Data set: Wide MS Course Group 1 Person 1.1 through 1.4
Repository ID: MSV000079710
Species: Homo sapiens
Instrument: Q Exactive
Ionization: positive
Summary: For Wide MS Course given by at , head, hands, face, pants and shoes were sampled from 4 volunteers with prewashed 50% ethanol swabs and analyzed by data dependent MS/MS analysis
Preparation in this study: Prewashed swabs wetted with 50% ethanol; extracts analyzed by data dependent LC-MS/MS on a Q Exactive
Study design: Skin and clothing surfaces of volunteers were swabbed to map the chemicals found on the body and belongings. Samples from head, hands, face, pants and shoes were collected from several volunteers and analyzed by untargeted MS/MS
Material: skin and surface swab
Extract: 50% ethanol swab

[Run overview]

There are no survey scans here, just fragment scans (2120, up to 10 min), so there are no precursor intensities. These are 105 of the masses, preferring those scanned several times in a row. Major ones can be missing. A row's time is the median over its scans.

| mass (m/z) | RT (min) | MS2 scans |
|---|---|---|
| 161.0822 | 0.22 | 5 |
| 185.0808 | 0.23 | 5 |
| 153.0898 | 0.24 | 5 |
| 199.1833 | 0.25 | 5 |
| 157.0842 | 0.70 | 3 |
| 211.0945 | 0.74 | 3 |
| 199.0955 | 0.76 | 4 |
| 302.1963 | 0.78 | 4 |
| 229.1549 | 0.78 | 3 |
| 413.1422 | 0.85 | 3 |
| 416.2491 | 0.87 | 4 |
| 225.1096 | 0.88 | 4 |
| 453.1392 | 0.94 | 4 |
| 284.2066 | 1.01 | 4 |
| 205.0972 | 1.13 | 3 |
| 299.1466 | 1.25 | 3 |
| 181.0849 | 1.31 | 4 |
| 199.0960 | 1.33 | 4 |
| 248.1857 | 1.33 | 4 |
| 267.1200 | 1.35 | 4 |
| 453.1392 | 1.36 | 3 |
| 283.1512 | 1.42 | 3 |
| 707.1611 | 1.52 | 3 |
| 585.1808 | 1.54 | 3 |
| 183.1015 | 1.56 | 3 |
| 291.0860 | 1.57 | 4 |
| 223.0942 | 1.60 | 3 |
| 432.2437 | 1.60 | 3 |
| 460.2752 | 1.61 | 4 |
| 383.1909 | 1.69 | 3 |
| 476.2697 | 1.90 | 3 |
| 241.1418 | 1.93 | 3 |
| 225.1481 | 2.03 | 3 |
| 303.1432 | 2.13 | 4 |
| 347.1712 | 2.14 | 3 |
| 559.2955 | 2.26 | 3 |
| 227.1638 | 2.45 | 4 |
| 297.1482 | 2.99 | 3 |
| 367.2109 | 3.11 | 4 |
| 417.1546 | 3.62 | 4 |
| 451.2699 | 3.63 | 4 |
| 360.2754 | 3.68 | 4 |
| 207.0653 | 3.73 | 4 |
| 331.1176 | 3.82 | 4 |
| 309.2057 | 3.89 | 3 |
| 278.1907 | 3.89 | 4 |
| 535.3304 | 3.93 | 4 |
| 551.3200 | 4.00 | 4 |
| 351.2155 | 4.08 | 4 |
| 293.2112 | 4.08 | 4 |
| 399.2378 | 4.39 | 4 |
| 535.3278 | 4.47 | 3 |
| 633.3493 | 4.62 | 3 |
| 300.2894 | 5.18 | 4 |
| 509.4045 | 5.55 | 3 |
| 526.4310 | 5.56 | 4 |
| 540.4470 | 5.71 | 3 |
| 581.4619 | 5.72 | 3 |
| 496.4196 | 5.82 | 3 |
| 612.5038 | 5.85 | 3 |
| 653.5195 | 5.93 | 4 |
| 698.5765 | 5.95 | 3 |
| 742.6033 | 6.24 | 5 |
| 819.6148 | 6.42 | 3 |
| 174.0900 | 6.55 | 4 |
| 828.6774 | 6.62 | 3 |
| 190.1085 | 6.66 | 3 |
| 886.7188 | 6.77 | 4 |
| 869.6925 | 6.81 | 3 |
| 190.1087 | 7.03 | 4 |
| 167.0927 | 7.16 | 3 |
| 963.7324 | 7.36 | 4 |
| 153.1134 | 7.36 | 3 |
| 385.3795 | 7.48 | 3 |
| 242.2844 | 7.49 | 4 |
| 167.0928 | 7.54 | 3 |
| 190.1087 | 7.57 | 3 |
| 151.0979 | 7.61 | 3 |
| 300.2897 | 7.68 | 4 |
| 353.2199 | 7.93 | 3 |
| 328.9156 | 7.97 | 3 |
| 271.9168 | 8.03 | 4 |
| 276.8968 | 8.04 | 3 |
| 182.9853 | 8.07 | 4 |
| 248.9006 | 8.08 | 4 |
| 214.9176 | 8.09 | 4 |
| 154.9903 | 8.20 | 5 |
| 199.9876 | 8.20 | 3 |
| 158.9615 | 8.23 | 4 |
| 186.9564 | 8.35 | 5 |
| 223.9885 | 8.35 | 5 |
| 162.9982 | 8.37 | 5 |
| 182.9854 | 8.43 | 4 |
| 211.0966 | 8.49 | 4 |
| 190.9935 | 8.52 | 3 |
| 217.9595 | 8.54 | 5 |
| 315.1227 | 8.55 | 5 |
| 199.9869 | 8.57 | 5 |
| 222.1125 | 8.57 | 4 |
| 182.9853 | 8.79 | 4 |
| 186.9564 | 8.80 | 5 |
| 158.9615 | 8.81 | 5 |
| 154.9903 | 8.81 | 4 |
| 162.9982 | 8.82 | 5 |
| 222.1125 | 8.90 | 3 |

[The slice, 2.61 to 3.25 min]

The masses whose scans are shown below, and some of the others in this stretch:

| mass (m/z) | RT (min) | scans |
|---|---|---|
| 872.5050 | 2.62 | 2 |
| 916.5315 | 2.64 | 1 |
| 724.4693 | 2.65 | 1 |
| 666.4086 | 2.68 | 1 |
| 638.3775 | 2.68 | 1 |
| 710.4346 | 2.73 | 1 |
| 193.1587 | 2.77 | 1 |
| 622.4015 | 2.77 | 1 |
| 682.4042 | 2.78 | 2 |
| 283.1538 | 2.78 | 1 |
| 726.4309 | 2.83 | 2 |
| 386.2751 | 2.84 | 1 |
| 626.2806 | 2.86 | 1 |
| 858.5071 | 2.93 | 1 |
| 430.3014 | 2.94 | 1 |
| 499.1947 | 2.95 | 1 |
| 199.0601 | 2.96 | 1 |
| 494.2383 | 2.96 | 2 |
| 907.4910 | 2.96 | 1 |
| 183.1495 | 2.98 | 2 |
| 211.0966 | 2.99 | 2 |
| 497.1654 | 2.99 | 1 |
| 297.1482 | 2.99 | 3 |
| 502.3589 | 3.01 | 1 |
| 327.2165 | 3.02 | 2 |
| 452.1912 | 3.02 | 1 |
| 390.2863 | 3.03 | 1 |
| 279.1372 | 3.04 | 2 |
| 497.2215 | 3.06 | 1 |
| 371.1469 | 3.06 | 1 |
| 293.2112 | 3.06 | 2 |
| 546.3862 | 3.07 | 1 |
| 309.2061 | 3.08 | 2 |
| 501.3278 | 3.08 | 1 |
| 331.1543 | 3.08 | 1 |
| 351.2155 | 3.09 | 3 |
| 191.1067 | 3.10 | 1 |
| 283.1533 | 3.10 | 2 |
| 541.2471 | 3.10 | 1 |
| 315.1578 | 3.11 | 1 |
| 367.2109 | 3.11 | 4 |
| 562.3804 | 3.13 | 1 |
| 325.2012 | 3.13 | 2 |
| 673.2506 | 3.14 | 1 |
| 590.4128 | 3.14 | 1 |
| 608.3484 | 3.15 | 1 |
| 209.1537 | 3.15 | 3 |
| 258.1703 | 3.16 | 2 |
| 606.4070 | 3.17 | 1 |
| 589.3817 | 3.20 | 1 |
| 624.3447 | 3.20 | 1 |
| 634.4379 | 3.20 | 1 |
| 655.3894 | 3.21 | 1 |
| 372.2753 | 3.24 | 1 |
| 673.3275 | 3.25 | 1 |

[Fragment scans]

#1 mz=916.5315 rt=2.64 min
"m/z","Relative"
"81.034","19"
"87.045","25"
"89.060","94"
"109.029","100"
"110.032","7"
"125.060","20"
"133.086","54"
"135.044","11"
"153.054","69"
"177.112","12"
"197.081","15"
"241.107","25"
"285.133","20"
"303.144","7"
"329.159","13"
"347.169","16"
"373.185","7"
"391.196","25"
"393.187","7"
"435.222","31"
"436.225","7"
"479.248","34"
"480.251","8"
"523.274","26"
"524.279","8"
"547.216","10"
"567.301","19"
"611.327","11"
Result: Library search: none. Formula: undetermined. Small ions: 133.086 C6H13O3+, 125.060 C7H9O2+, 109.029 C6H5O2+, 89.060 C4H9O2+, 87.045 C4H7O2+, 81.034 C5H5O+.

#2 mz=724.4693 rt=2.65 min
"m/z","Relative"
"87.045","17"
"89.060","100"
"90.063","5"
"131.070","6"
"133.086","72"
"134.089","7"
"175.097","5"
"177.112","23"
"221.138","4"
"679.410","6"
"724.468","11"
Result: Ion formula probably C32H70NO16+.
Peak formulas, by exact mass:
- 724.468 C32H70NO16+ (precursor)
- 679.410 C30H63O16+
- 177.112 C8H17O4+
- 175.097 C8H15O4+
- 133.086 C6H13O3+
- 131.070 C6H11O3+
- 89.060 C4H9O2+
- 87.045 C4H7O2+
Structure candidates for C32H66O16 [M+NH4]+, most likely first:
- 0.11 OCCOCCOCCOCCOCCOCCOCCOCCCCOCCOCCOCCOCCOCCOCCOCCO (in silico)
- 0.04 CCOCCOCCOCCOCCOCCOCCOCCOCCOCCOCCOCCOCCOCCOCCOCCO
- 0.85 none of these

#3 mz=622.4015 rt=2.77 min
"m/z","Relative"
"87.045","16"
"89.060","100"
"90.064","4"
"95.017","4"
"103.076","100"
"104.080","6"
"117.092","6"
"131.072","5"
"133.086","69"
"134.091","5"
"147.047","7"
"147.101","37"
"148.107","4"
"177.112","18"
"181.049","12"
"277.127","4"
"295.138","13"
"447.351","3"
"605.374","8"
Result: Tentatively COCCOCCOCCOCCOCCOCCOCCOCCOCCOCCOCCOCCOCCO (C27H56O14, [M+NH4]+). Class: Organooxygen compounds.
Peak formulas, by exact mass:
- 605.374 C27H57O14+
- 181.049 C9H9O4+
- 177.112 C8H17O4+
- 147.101 C7H15O3+
- 133.086 C6H13O3+
- 117.092 C6H13O2+
- 103.076 C5H11O2+
- 89.060 C4H9O2+
- 87.045 C4H7O2+
Structure candidates for C27H56O14 [M+NH4]+, most likely first:
- 0.64 COCCOCCOCCOCCOCCOCCOCCOCCOCCOCCOCCOCCOCCO
- 0.36 none of these

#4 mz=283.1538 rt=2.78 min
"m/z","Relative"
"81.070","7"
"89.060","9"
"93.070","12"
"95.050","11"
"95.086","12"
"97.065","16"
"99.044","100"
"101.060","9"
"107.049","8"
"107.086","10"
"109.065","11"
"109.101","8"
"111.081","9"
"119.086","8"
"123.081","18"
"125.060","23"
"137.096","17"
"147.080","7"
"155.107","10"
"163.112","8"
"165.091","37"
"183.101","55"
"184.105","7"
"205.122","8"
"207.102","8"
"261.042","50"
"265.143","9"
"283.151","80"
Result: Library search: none. Formula: undetermined. Losses from the precursor: C6H10O4 to 137.096. Small ions: 155.107 C9H15O2+, 137.096 C9H13O+, 125.060 C7H9O2+, 123.081 C8H11O+, 119.086 C9H11+, 111.081 C7H11O+, 109.101 C8H13+, 109.065 C7H9O+, 107.086 C8H11+, 107.049 C7H7O+, 101.060 C5H9O2+, 99.044 C5H7O2+, 97.065 C6H9O+, 95.086 C7H11+, 95.050 C6H7O+, 93.070 C7H9+, 89.060 C4H9O2+, 81.070 C6H9+.

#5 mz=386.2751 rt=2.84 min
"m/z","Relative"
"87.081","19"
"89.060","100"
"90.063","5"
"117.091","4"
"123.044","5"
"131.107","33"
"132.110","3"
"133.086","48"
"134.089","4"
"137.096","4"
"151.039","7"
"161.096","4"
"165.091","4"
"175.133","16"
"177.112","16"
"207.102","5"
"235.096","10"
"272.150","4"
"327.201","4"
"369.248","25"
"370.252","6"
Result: Likely formula C17H36O8 ([M+NH4]+, ion C17H40NO8+). Class: Organooxygen compounds.
Peak formulas, by exact mass:
- 369.248 C17H37O8+
- 207.102 C12H15O3+
- 177.112 C8H17O4+
- 175.133 C9H19O3+
- 165.091 C10H13O2+
- 151.039 C8H7O3+
- 133.086 C6H13O3+
- 131.107 C7H15O2+
- 123.044 C7H7O2+
- 89.060 C4H9O2+
- 87.081 C5H11O+
Structure candidates for C17H36O8 [M+NH4]+, most likely first:
- 0.31 CCCOCCOCCOCCOCCOCCOCCOCCO
- 0.16 CC(C)OCCOCCOCCOCCOCCOCCOCCO
- 0.53 none of these

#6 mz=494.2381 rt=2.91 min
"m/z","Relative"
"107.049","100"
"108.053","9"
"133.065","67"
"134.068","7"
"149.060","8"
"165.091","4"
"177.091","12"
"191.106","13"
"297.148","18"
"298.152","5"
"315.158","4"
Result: 1,7-bis(4-hydroxyphenyl)-5-[(2R,3R,4S,5S,6R)-3,4,5-trihydroxy-6-(hydroxymethyl)oxan-2-yl]oxyheptan-3-one, C25H32O9, [M+NH4]+, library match (level 2). SMILES O=C(CCc1ccc(O)cc1)CC(CCc1ccc(O)cc1)OC1OC(CO)C(O)C(O)C1O Isomers are not excluded. Belongs to Phenylpropanoids and polyketides > Diarylheptanoids.
Peak formulas, by exact mass:
- 315.158 C19H23O4+
- 297.148 C19H21O3+
- 191.106 C12H15O2+
- 177.091 C11H13O2+
- 165.091 C10H13O2+
- 149.060 C9H9O2+
- 133.065 C9H9O+
- 107.049 C7H7O+

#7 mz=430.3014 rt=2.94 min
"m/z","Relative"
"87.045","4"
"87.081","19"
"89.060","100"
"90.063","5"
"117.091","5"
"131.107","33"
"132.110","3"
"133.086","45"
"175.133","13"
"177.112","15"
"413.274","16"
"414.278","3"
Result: Tentatively CCCOCCOCCOCCOCCOCCOCCOCCOCCO (C19H40O9, [M+NH4]+). Class: Organooxygen compounds.
Peak formulas, by exact mass:
- 413.274 C19H41O9+
- 177.112 C8H17O4+
- 175.133 C9H19O3+
- 133.086 C6H13O3+
- 131.107 C7H15O2+
- 117.091 C6H13O2+
- 89.060 C4H9O2+
- 87.081 C5H11O+
Structure candidates for C19H40O9 [M+NH4]+, most likely first:
- 0.55 CCCOCCOCCOCCOCCOCCOCCOCCOCCO
- 0.07 CC(C)OCCOCCOCCOCCOCCOCCOCCOCCO
- 0.38 none of these

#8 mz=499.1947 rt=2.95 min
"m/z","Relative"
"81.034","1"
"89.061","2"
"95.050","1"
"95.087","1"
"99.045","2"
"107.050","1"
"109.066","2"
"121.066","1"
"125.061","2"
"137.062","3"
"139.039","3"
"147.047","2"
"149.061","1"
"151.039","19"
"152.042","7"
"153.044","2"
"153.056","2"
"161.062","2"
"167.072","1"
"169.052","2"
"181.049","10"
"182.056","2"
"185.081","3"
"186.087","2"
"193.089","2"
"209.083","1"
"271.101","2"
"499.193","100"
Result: Elutes with scan 6, and the two masses fit one molecule, C25H32O9, as [M+NH4]+ there and [M+Na]+ here. The ion is then C25H32NaO9+.
Peak formulas, by exact mass:
- 499.193 C25H32NaO9+ (precursor)
- 185.081 C9H13O4+
- 181.049 C9H9O4+
- 151.039 C8H7O3+
- 139.039 C7H7O3+
- 107.050 C7H7O+
- 81.034 C5H5O+

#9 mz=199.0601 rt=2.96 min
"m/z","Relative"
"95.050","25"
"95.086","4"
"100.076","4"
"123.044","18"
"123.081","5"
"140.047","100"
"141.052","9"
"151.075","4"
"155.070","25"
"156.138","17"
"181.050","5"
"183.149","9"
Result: Tentatively Syringic acid, COc1cc(C(=O)O)cc(OC)c1O (C9H10O5, [M+H]+). Class: Benzene and substituted derivatives.
Peak formulas, by exact mass:
- 181.050 C9H9O4+
- 155.070 C8H11O3+
- 140.047 C7H8O3+•
- 123.044 C7H7O2+
- 95.050 C6H7O+
Structure candidates for C9H10O5 [M+H]+, most likely first:
- 0.68 Syringic acid, COc1cc(C(=O)O)cc(OC)c1O
- 0.32 none of these

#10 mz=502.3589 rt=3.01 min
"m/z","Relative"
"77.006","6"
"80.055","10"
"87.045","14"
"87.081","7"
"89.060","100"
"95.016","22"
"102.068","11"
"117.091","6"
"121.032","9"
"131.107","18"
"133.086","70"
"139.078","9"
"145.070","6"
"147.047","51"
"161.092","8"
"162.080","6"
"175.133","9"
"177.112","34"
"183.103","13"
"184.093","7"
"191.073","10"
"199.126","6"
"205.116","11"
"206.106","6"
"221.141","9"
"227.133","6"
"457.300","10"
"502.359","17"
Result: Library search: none. Formula: undetermined. Losses from the precursor: C2H7N to 457.300. Small ions: 161.092 C6H13N2O3+, 133.086 C6H13O3+, 131.107 C7H15O2+, 117.091 C6H13O2+, 89.060 C4H9O2+, 87.081 C5H11O+, 87.045 C4H7O2+.

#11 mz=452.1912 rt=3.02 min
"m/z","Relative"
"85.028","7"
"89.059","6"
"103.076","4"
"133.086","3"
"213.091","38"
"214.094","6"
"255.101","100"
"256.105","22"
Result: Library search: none. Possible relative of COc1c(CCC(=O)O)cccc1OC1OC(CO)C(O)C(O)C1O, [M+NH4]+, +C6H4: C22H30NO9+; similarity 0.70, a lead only. Formula: undetermined. Small ions: 85.028 C4H5O2+.

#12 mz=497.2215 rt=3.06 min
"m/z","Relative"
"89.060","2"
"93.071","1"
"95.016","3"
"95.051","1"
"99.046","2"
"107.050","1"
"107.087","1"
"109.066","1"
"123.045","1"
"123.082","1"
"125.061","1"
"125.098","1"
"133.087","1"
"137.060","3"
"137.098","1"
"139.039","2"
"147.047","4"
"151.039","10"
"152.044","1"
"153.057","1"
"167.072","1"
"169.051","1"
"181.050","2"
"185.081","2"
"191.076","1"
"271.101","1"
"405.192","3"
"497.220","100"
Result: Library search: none. Formula: undetermined. Small ions: 139.039 C7H7O3+, 89.060 C4H9O2+.

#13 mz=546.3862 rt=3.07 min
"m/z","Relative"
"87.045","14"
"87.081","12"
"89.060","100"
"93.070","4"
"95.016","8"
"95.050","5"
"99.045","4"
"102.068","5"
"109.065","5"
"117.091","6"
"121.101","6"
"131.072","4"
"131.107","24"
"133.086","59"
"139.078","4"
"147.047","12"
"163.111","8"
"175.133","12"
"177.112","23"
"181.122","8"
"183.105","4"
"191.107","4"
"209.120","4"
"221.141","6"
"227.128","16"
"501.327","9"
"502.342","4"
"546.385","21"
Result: Likely formula C25H52O11 ([M+NH4]+, ion C25H56NO11+). Class: Organooxygen compounds.
Peak formulas, by exact mass:
- 546.385 C25H56NO11+ (precursor)
- 501.327 C23H49O11+
- 227.128 C12H19O4+
- 191.107 C12H15O2+
- 181.122 C11H17O2+
- 177.112 C8H17O4+
- 175.133 C9H19O3+
- 163.111 C11H15O+
- 133.086 C6H13O3+
- 131.107 C7H15O2+
- 121.101 C9H13+
- 117.091 C6H13O2+
- 109.065 C7H9O+
- 99.045 C5H7O2+
- 95.050 C6H7O+
- 93.070 C7H9+
- 89.060 C4H9O2+
- 87.081 C5H11O+
- 87.045 C4H7O2+

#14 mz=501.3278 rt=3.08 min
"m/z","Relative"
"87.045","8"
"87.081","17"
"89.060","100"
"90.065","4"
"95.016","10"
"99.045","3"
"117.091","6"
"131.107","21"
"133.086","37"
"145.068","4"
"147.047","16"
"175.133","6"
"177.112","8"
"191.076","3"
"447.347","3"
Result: Ion formula probably C23H49O11+.
Peak formulas, by exact mass:
- 177.112 C8H17O4+
- 175.133 C9H19O3+
- 133.086 C6H13O3+
- 131.107 C7H15O2+
- 117.091 C6H13O2+
- 89.060 C4H9O2+
- 87.081 C5H11O+
- 87.045 C4H7O2+
Structure candidates for C23H48O11 [M+H]+, most likely first:
- 0.15 CCCOCCOCCOCCOCCOCCOCCOCCOCCOCCOCCO
- 0.13 CC(C)OCCOCCOCCOCCOCCOCCOCCOCCOCCOCCO
- 0.72 none of these

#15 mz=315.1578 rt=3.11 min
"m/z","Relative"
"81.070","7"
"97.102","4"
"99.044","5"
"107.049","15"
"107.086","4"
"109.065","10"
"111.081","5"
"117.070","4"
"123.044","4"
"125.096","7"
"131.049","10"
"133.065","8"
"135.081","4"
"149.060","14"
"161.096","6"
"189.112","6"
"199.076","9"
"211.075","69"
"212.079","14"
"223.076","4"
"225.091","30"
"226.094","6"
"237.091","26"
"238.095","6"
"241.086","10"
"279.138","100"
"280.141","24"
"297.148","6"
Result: [M+H]+ of C19H22O4; a weak lead is Oc1ccc2cc1Oc1ccc(cc1)CCC(O)CC(O)CC2 or something close to it.
Peak formulas, by exact mass:
- 297.148 C19H21O3+
- 279.138 C19H19O2+
- 241.086 C15H13O3+
- 237.091 C16H13O2+
- 225.091 C15H13O2+
- 211.075 C14H11O2+
- 199.076 C13H11O2+
- 189.112 C9H17O4+
- 161.096 C11H13O+
- 149.060 C9H9O2+
- 135.081 C9H11O+
- 133.065 C9H9O+
- 131.049 C9H7O+
- 125.096 C8H13O+
- 123.044 C7H7O2+
- 111.081 C7H11O+
- 109.065 C7H9O+
- 107.086 C8H11+
- 107.049 C7H7O+
- 99.044 C5H7O2+
- 97.102 C7H13+
- 81.070 C6H9+
Structure candidates for C19H22O4 [M+H]+, most likely first:
- 0.16 Oc1ccc2cc1Oc1ccc(cc1)CCC(O)CC(O)CC2
- 0.04 Oc1ccc2cc1Oc1ccc(cc1)CCCCC(O)C(O)C2 (in silico)
- 0.04 Oc1ccc2cc1Oc1ccc(cc1)C(O)CCCC(O)CC2
- 0.03 Oc1ccc2cc1Oc1ccc(cc1)C(O)CC(O)CCCC2
- 0.73 none of these

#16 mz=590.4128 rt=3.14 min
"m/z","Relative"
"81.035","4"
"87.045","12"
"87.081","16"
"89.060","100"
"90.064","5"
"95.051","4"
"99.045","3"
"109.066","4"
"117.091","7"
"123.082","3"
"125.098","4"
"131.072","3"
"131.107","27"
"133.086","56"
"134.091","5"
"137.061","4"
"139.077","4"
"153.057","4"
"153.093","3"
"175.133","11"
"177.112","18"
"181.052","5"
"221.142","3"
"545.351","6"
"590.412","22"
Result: Likely formula C27H56O12 ([M+NH4]+, ion C27H60NO12+). Class: Organooxygen compounds.
Peak formulas, by exact mass:
- 590.412 C27H60NO12+ (precursor)
- 177.112 C8H17O4+
- 175.133 C9H19O3+
- 133.086 C6H13O3+
- 131.107 C7H15O2+
- 117.091 C6H13O2+
- 89.060 C4H9O2+
- 87.081 C5H11O+
- 87.045 C4H7O2+
Structure candidates for C27H56O12 [M+NH4]+, most likely first:
- 0.13 CC(CO)OCC(C)OCC(C)OCC(C)OCC(C)OCCOCCOCCOCCOCCOCCO (in silico)
- 0.07 CCC(C)COCCOCCOCCOCCOCCOCCOCCOCCOCCOCCOCCO
- 0.03 CCCCCOCCOCCOCCOCCOCCOCCOCCOCCOCCOCCOCCO
- 0.77 none of these

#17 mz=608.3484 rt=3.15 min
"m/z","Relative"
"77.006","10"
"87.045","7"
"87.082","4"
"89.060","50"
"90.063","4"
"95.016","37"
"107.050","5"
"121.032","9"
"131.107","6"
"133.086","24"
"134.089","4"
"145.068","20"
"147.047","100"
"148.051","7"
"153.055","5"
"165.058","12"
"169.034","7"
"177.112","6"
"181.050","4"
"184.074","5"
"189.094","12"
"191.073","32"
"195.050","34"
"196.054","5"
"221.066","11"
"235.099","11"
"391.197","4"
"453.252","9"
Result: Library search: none. Formula: undetermined. Small ions: 153.055 C8H9O3+, 133.086 C6H13O3+, 131.107 C7H15O2+, 89.060 C4H9O2+, 87.045 C4H7O2+.

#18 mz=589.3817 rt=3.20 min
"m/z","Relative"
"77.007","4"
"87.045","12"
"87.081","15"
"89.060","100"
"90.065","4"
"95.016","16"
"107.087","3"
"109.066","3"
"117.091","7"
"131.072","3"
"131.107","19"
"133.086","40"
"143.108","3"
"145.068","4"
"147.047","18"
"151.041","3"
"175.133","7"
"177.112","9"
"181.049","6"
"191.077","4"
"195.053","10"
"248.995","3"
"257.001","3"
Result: Ion formula probably C27H57O13+. This ion alone may not settle the call.
Peak formulas, by exact mass:
- 181.049 C9H9O4+
- 177.112 C8H17O4+
- 175.133 C9H19O3+
- 133.086 C6H13O3+
- 131.107 C7H15O2+
- 117.091 C6H13O2+
- 89.060 C4H9O2+
- 87.081 C5H11O+
- 87.045 C4H7O2+

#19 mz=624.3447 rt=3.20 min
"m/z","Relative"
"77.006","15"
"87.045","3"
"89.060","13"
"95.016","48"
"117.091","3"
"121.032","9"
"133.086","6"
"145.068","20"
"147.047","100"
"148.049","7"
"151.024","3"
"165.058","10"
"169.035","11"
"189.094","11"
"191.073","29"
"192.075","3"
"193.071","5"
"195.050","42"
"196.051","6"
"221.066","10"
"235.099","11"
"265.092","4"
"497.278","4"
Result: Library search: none. Formula: undetermined. Small ions: 133.086 C6H13O3+, 89.060 C4H9O2+.

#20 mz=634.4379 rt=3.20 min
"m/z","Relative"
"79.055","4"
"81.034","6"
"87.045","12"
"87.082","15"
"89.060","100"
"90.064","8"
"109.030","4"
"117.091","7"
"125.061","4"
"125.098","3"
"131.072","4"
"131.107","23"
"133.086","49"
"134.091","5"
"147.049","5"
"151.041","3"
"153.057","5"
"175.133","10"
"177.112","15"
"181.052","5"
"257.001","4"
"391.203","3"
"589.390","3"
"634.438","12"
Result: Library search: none. Formula: undetermined. Small ions: 133.086 C6H13O3+, 131.107 C7H15O2+, 117.091 C6H13O2+, 89.060 C4H9O2+, 87.045 C4H7O2+, 81.034 C5H5O+.

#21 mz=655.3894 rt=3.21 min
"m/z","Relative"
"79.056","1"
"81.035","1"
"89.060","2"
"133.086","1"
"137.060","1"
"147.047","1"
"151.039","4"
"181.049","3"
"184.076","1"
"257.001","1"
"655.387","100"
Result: Ion formula probably C29H60NaO14+. This ion alone may not settle the call.
Peak formulas, by exact mass:
- 655.387 C29H60NaO14+ (precursor)
- 181.049 C9H9O4+
- 151.039 C8H7O3+
- 137.060 C8H9O2+
- 133.086 C6H13O3+
- 89.060 C4H9O2+

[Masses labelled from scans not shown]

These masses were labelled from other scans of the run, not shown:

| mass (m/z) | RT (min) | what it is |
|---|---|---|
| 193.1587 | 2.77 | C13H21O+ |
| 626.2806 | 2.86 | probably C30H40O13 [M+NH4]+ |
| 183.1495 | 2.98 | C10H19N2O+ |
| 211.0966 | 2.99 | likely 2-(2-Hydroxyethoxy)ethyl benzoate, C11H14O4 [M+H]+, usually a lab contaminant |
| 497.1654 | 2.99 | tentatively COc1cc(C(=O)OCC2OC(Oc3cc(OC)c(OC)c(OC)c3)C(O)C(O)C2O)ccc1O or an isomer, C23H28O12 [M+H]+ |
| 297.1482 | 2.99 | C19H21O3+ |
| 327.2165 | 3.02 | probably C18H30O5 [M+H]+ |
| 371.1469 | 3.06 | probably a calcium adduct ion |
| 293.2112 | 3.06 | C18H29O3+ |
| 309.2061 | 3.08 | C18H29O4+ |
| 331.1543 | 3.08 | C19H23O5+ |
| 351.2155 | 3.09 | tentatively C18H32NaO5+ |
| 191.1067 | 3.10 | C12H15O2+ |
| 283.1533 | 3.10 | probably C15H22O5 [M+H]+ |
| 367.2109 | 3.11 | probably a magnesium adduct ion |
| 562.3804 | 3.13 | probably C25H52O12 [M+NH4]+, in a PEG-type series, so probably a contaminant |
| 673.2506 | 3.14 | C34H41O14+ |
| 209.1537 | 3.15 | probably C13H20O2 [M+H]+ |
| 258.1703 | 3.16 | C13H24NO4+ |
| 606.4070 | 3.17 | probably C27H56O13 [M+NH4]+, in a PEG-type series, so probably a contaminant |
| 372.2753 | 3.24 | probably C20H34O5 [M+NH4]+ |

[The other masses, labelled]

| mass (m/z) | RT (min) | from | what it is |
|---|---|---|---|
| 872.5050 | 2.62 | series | likely a PEG-type polymer or detergent, one of a series 44.026 Da apart in neutral mass |
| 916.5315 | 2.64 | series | likely a PEG-type polymer or detergent, one of a series 44.026 Da apart in neutral mass |
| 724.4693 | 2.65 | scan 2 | tentatively C32H70NO16+, in a PEG-type series, so probably a contaminant |
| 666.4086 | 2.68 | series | likely a PEG-type polymer or detergent, one of a series 44.026 Da apart in neutral mass |
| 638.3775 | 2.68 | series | likely a PEG-type polymer or detergent, one of a series 44.026 Da apart in neutral mass |
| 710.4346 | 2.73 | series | likely a PEG-type polymer or detergent, one of a series 44.026 Da apart in neutral mass |
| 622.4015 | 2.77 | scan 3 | tentatively COCCOCCOCCOCCOCCOCCOCCOCCOCCOCCOCCOCCOCCO, C27H56O14 [M+NH4]+, usually a lab contaminant |
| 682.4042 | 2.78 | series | likely a PEG-type polymer or detergent, one of a series 44.026 Da apart in neutral mass |
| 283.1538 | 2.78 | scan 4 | unlabelled |
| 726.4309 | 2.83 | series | likely a PEG-type polymer or detergent, one of a series 44.026 Da apart in neutral mass |
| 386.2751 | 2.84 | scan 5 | probably C17H36O8 [M+NH4]+, in a PEG-type series, so probably a contaminant |
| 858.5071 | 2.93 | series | likely a PEG-type polymer or detergent, one of a series 44.026 Da apart in neutral mass |
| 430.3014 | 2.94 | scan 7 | tentatively CCCOCCOCCOCCOCCOCCOCCOCCOCCO, C19H40O9 [M+NH4]+, usually a lab contaminant |
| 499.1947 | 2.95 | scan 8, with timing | probably [M+Na]+ of the molecule that gives 494.2383 (C25H32O9) |
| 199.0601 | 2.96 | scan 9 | tentatively Syringic acid, C9H10O5 [M+H]+ |
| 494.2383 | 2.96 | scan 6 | putatively 1,7-bis(4-hydroxyphenyl)-5-[(2R,3R,4S,5S,6R)-3,4,5-trihydroxy-6-(hydroxymethyl)oxan-2-yl]oxyheptan-3-one or an isomer, C25H32O9 [M+NH4]+ |
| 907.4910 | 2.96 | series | likely a PEG-type polymer or detergent, one of a series 44.026 Da apart in neutral mass |
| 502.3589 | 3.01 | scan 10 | unlabelled |
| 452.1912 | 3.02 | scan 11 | unlabelled |
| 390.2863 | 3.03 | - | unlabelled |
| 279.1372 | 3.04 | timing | probably [M+H-2H2O]+ of the molecule that gives 315.1578 (tentatively Oc1ccc2cc1Oc1ccc(cc1)CCC(O)CC(O)CC2 or an isomer) |
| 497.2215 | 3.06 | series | likely a PEG-type polymer or detergent, one of a series 44.026 Da apart in neutral mass |
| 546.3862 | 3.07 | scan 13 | probably C25H52O11 [M+NH4]+ |
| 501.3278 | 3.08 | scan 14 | tentatively C23H49O11+ |
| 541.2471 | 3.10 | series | likely a PEG-type polymer or detergent, one of a series 44.026 Da apart in neutral mass |
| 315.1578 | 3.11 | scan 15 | tentatively Oc1ccc2cc1Oc1ccc(cc1)CCC(O)CC(O)CC2 or an isomer, C19H22O4 [M+H]+ |
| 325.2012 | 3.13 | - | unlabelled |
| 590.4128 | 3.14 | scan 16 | probably C27H56O12 [M+NH4]+ |
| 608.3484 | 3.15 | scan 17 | unlabelled |
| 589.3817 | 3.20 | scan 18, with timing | probably [M+H]+ of the molecule that gives 606.4070 (C27H56O13), in a PEG-type series, so probably a contaminant |
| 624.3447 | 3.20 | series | likely a PEG-type polymer or detergent, one of a series 44.026 Da apart in neutral mass |
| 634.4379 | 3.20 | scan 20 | unlabelled |
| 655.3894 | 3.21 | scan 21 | tentatively C29H60NaO14+ |
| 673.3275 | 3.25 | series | likely a PEG-type polymer or detergent, one of a series 44.026 Da apart in neutral mass |

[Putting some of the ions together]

- At 2.96 min, 2 masses probably come from one molecule, putatively 1,7-bis(4-hydroxyphenyl)-5-[(2R,3R,4S,5S,6R)-3,4,5-trihydroxy-6-(hydroxymethyl)oxan-2-yl]oxyheptan-3-one or an isomer (C25H32O9): 494.2383 [M+NH4]+ and 499.1947 [M+Na]+.
- At 3.11 min, 2 masses probably come from one molecule, tentatively Oc1ccc2cc1Oc1ccc(cc1)CCC(O)CC(O)CC2 or an isomer (C19H22O4): 315.1578 [M+H]+ and 279.1372 [M+H-2H2O]+.
- At 3.17 min, 2 masses probably come from one molecule, C27H56O13, in a PEG-type series, so probably a contaminant: 606.4070 [M+NH4]+ and 589.3817 [M+H]+.